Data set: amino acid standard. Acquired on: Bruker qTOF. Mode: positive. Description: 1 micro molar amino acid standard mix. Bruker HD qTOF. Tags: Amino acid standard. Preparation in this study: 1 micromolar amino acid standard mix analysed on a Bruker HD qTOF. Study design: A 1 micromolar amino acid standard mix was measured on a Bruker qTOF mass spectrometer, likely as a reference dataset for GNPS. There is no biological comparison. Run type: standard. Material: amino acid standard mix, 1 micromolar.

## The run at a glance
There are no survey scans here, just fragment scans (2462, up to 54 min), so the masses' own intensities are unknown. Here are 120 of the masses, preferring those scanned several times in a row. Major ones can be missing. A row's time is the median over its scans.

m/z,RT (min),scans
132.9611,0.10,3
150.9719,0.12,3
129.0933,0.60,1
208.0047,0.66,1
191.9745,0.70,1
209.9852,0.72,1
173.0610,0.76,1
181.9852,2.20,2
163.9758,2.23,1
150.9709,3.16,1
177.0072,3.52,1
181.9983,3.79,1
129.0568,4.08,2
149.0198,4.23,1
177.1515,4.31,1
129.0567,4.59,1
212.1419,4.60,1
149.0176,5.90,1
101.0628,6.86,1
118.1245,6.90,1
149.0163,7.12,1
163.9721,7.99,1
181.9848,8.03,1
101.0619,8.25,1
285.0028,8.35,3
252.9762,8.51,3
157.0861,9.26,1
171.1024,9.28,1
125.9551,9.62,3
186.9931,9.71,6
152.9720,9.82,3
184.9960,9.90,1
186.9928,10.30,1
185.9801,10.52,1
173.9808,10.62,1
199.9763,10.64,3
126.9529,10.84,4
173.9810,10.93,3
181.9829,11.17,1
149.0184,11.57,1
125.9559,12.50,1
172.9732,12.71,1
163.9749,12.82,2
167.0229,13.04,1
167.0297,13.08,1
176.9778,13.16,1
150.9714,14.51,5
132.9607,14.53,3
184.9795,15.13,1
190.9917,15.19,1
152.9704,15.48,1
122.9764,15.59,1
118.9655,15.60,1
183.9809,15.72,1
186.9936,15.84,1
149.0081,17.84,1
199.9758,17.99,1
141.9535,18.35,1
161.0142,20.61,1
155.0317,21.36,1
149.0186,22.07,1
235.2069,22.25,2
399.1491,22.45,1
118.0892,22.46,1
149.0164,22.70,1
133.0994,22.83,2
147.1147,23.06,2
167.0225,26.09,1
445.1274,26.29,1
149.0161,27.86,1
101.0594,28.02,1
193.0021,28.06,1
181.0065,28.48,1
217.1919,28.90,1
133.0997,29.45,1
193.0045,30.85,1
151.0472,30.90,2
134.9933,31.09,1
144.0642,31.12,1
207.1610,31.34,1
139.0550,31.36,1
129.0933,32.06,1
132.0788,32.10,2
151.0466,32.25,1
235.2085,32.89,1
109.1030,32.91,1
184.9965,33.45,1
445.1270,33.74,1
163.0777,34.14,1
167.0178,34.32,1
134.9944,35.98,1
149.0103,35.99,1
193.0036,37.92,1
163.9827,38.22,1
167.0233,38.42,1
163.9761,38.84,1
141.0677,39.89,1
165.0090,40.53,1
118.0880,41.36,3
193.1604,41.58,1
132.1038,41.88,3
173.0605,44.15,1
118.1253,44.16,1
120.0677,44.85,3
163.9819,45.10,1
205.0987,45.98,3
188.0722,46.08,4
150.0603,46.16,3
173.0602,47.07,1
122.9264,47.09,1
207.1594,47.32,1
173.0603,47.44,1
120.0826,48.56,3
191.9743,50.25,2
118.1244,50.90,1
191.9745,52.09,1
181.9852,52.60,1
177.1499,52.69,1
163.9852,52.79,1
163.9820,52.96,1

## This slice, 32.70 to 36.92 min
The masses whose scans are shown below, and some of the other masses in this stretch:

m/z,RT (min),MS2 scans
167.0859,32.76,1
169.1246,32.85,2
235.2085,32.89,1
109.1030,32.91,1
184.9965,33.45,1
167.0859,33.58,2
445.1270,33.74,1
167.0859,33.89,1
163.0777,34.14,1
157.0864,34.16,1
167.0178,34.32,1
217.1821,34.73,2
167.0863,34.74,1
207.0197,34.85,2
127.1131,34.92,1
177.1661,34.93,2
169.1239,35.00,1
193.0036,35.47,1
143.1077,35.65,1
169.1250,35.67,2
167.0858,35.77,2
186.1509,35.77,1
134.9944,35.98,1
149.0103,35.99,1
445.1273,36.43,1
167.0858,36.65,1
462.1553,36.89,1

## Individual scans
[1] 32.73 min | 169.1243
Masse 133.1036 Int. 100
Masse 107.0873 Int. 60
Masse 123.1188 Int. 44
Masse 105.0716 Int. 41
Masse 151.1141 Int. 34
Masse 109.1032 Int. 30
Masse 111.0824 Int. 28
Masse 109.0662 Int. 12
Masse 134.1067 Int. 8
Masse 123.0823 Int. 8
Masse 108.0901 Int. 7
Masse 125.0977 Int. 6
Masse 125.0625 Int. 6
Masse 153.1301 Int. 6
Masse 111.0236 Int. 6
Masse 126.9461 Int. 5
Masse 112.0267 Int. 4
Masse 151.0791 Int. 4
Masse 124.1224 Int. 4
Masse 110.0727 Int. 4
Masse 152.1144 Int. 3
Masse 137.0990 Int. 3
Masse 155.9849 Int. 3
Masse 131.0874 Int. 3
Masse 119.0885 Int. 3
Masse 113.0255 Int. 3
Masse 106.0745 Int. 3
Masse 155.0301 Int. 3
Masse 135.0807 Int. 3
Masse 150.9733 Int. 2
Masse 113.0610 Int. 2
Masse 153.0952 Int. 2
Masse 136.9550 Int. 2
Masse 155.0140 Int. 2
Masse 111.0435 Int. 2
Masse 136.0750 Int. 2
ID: Likely formula C10H16O2 ([M+H]+, ion C10H17O2+).

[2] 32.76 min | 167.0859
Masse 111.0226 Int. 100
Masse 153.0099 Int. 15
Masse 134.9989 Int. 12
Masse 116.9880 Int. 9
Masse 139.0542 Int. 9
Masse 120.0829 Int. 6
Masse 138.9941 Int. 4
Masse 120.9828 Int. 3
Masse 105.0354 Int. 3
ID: Likely calcium adduct ion: CaC7H15N2+. (p = 0.69)

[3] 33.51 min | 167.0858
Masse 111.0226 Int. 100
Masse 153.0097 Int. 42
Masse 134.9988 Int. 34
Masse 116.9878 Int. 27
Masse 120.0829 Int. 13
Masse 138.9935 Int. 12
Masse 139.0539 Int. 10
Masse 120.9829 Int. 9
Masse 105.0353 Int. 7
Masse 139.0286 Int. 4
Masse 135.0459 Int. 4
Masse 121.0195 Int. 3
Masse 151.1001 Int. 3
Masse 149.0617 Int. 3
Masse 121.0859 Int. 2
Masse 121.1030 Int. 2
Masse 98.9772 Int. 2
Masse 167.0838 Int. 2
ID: Likely calcium adduct ion: CaC7H15N2+. (p = 0.69)

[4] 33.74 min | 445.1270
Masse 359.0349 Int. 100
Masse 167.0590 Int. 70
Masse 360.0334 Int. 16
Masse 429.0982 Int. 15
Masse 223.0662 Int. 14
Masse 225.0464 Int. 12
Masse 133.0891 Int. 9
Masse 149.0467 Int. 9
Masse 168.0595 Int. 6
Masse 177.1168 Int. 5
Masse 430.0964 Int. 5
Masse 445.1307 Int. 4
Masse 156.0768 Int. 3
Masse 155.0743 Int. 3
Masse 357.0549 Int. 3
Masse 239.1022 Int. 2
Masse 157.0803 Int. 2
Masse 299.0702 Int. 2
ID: Likely siloxane background ion. (p = 0.95)

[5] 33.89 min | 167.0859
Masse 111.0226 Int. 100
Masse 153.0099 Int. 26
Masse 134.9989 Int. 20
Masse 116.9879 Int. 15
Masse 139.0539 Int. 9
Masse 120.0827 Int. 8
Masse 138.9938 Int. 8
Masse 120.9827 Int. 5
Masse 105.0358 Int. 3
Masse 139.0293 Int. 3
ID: Likely calcium adduct ion: CaC7H15N2+. (p = 0.69)

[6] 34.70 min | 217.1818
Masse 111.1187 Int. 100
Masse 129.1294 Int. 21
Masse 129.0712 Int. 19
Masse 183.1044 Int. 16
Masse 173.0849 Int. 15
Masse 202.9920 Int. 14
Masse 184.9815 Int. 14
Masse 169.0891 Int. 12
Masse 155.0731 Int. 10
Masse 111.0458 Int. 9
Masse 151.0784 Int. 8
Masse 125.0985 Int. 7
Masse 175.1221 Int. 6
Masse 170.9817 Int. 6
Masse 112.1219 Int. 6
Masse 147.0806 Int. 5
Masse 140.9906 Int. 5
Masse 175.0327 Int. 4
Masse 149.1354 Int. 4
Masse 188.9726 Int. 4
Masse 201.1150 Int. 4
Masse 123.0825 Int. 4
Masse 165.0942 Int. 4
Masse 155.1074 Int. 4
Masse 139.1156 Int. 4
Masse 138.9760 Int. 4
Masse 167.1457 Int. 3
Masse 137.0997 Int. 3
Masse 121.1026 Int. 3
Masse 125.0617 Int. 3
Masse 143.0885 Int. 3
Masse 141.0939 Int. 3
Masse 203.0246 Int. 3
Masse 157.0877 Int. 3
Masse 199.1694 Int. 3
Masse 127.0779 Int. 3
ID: Tentative composition C12H25O3+. The call may need more than this one scan. Some main peaks are unassigned, so the spectrum may be mixed.

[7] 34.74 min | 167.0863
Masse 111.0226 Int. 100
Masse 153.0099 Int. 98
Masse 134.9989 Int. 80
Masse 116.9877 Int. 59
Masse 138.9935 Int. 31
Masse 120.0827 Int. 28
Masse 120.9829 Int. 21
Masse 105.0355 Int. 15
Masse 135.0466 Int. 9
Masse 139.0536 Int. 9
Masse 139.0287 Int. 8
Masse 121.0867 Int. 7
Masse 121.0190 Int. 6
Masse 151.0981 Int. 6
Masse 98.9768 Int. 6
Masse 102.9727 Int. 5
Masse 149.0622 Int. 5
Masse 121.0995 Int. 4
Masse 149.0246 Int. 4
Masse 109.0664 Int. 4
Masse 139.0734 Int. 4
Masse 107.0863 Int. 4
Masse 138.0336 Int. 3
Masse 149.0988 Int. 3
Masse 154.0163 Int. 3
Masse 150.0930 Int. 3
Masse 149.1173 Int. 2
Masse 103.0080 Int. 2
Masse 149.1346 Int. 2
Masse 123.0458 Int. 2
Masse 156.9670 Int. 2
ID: Likely calcium adduct ion: CaC7H15N2+. (p = 0.69)

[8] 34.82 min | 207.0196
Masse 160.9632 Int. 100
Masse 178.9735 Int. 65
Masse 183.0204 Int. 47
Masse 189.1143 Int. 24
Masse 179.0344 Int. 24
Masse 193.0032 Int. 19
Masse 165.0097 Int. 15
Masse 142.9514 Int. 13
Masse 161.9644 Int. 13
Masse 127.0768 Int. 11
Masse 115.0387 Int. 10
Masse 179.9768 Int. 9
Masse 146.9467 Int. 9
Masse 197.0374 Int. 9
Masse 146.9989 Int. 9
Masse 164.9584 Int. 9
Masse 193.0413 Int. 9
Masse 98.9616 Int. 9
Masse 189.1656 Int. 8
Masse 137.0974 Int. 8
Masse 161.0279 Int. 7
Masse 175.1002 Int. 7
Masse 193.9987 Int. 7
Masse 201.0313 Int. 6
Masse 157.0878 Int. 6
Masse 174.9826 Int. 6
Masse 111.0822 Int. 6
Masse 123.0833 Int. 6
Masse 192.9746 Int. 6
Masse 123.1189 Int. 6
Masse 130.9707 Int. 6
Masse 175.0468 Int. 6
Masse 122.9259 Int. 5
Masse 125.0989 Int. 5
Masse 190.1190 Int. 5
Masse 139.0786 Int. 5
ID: Likely metal adduct ion. (p = 0.52)

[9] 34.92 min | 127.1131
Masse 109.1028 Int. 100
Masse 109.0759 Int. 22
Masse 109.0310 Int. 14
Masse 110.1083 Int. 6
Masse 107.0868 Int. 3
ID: Likely formula C8H14O ([M+H]+, ion C8H15O+).

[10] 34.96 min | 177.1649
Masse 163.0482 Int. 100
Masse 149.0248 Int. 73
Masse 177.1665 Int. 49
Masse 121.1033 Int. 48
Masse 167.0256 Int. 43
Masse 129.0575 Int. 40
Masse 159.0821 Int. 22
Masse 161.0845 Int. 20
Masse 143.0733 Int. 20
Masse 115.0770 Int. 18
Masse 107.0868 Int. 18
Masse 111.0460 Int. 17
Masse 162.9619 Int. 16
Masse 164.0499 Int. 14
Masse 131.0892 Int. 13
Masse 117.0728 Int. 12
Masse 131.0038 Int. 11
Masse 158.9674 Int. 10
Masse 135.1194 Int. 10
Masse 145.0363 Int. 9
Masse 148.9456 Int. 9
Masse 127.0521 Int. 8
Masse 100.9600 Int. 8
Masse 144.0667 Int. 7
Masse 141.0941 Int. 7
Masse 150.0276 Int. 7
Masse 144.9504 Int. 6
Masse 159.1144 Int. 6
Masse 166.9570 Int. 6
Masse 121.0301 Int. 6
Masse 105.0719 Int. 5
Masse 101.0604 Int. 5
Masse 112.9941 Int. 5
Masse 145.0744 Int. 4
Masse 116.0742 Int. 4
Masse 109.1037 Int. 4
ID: Tentative composition C13H21+. The call may need more than this one scan. Some main peaks are unassigned, so the spectrum may be mixed.

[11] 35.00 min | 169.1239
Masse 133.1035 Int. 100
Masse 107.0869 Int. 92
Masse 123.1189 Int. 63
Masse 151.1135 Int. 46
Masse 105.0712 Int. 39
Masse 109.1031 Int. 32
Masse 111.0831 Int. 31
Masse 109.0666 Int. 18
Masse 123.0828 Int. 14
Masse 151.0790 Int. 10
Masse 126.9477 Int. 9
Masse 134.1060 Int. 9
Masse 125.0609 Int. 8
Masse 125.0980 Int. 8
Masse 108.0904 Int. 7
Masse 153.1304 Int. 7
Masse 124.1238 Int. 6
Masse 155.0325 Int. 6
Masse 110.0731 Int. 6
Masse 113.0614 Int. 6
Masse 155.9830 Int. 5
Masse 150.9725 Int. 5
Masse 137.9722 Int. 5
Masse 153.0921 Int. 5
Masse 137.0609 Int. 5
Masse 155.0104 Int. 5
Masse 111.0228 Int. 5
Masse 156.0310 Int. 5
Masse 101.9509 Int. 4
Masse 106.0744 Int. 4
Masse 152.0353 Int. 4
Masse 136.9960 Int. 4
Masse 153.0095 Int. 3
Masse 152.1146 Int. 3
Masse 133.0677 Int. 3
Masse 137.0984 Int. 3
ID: Likely formula C10H16O2 ([M+H]+, ion C10H17O2+).

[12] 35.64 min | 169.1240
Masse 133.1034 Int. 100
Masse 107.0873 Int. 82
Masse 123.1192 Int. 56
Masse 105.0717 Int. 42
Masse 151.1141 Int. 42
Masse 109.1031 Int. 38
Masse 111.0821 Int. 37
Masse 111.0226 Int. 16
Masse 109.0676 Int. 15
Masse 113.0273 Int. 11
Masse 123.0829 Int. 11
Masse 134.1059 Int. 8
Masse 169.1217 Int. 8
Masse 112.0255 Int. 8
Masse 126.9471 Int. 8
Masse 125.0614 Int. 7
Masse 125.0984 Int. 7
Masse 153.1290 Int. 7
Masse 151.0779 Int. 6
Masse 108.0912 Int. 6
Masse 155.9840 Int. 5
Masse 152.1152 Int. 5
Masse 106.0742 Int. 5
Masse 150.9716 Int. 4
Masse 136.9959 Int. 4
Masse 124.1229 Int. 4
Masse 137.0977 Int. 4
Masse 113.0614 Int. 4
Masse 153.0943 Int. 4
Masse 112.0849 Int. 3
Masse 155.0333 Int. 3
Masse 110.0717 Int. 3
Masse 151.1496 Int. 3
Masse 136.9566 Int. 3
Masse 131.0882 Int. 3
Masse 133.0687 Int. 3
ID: Likely formula C10H16O2 ([M+H]+, ion C10H17O2+). Some main peaks are unassigned, so the spectrum may be mixed.

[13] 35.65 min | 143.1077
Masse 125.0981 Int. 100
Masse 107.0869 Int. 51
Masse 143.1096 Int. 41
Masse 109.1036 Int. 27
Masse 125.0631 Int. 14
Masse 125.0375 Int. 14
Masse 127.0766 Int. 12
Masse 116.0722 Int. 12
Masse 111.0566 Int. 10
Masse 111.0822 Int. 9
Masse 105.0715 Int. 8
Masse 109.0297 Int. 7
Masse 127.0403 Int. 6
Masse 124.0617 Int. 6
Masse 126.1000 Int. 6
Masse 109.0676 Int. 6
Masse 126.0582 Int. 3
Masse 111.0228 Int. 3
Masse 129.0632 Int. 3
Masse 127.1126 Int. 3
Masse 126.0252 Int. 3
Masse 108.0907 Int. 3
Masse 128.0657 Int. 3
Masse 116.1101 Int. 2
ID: Tentative composition C8H15O2+.

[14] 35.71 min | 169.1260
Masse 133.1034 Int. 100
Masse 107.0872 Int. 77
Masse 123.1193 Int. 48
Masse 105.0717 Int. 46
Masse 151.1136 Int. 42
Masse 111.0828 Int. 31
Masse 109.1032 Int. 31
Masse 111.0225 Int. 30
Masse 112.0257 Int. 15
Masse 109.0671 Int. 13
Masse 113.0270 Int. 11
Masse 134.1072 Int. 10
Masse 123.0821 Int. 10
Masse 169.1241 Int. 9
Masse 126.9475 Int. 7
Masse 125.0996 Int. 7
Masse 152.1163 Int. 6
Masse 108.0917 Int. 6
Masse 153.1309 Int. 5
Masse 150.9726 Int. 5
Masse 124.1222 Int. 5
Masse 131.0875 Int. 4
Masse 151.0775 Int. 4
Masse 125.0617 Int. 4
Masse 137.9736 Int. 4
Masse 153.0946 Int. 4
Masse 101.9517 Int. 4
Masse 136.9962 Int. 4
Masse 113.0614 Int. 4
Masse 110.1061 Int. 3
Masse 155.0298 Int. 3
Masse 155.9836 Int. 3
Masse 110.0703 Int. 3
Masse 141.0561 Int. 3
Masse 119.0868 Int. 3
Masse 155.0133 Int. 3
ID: Likely formula C10H16O2 ([M+H]+, ion C10H17O2+). Some main peaks are unassigned, so the spectrum may be mixed.

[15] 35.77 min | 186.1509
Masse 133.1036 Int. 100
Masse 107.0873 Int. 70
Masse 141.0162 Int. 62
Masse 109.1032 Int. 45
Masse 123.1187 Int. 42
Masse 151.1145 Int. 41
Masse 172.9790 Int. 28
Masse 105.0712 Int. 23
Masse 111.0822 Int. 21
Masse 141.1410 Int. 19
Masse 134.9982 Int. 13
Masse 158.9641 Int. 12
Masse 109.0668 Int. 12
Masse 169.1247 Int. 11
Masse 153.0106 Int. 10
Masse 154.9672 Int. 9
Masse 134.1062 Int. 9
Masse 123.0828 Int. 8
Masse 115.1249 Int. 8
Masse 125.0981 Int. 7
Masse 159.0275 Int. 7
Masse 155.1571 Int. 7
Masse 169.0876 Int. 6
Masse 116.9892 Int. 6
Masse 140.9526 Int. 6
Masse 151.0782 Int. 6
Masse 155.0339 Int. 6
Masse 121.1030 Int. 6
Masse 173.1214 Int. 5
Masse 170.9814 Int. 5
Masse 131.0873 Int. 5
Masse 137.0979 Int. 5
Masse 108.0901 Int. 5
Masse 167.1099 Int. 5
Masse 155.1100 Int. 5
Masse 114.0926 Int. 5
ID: Tentative composition C10H20NO2+. This ion alone may not settle the call. Some main peaks are unassigned, so the spectrum may be mixed.

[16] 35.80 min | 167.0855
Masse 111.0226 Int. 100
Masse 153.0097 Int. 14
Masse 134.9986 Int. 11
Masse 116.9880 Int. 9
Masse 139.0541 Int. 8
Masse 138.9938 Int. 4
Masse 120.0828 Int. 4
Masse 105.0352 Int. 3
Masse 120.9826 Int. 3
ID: Likely calcium adduct ion: CaC7H15N2+. (p = 0.69)

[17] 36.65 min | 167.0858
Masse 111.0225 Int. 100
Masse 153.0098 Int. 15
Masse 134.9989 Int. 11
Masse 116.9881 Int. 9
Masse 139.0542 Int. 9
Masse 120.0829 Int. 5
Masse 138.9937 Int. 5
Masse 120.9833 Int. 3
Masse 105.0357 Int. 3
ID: Likely calcium adduct ion: CaC7H15N2+. (p = 0.69)

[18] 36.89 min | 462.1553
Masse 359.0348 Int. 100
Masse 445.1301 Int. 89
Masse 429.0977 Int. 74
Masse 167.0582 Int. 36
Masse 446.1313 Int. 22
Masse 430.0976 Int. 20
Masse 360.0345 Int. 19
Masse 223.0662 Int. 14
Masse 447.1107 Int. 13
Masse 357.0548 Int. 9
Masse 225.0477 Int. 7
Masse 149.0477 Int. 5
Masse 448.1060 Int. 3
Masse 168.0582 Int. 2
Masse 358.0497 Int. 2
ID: Tentative composition C26H24NO7+. Some main peaks are unassigned, so the spectrum may be mixed.

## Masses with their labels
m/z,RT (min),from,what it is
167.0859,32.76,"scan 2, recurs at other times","probably a calcium adduct ion (perhaps background, or a peak's tail)"
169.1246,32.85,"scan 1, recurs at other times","probably C10H16O2 [M+H]+ (perhaps background, or a peak's tail)"
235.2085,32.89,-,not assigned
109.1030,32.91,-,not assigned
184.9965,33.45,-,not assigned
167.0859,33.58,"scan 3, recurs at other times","probably a calcium adduct ion (perhaps background, or a peak's tail)"
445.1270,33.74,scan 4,probably a siloxane background ion
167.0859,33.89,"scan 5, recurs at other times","probably a calcium adduct ion (perhaps background, or a peak's tail)"
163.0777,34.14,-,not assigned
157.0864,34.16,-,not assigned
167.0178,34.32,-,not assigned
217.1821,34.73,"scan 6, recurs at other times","tentatively C12H25O3+ (the spectrum may be mixed) (perhaps background, or a peak's tail)"
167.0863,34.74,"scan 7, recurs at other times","probably a calcium adduct ion (perhaps background, or a peak's tail)"
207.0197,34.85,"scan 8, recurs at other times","probably a metal adduct ion (perhaps background, or a peak's tail)"
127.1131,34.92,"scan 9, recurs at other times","probably C8H14O [M+H]+ (perhaps background, or a peak's tail)"
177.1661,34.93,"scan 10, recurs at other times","tentatively C13H21+ (the spectrum may be mixed) (perhaps background, or a peak's tail)"
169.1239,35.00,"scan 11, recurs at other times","probably C10H16O2 [M+H]+ (perhaps background, or a peak's tail)"
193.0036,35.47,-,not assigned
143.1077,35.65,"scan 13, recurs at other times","tentatively C8H15O2+ (perhaps background, or a peak's tail)"
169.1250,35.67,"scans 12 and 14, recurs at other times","probably C10H16O2 [M+H]+ (the spectrum may be mixed) (perhaps background, or a peak's tail)"
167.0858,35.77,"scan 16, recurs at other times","probably a calcium adduct ion (perhaps background, or a peak's tail)"
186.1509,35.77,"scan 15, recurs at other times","tentatively C10H20NO2+ (the spectrum may be mixed) (perhaps background, or a peak's tail)"
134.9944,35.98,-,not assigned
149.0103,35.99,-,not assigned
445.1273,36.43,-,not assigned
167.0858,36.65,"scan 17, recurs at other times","probably a calcium adduct ion (perhaps background, or a peak's tail)"
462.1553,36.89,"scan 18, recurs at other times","tentatively C26H24NO7+ (the spectrum may be mixed) (perhaps background, or a peak's tail)"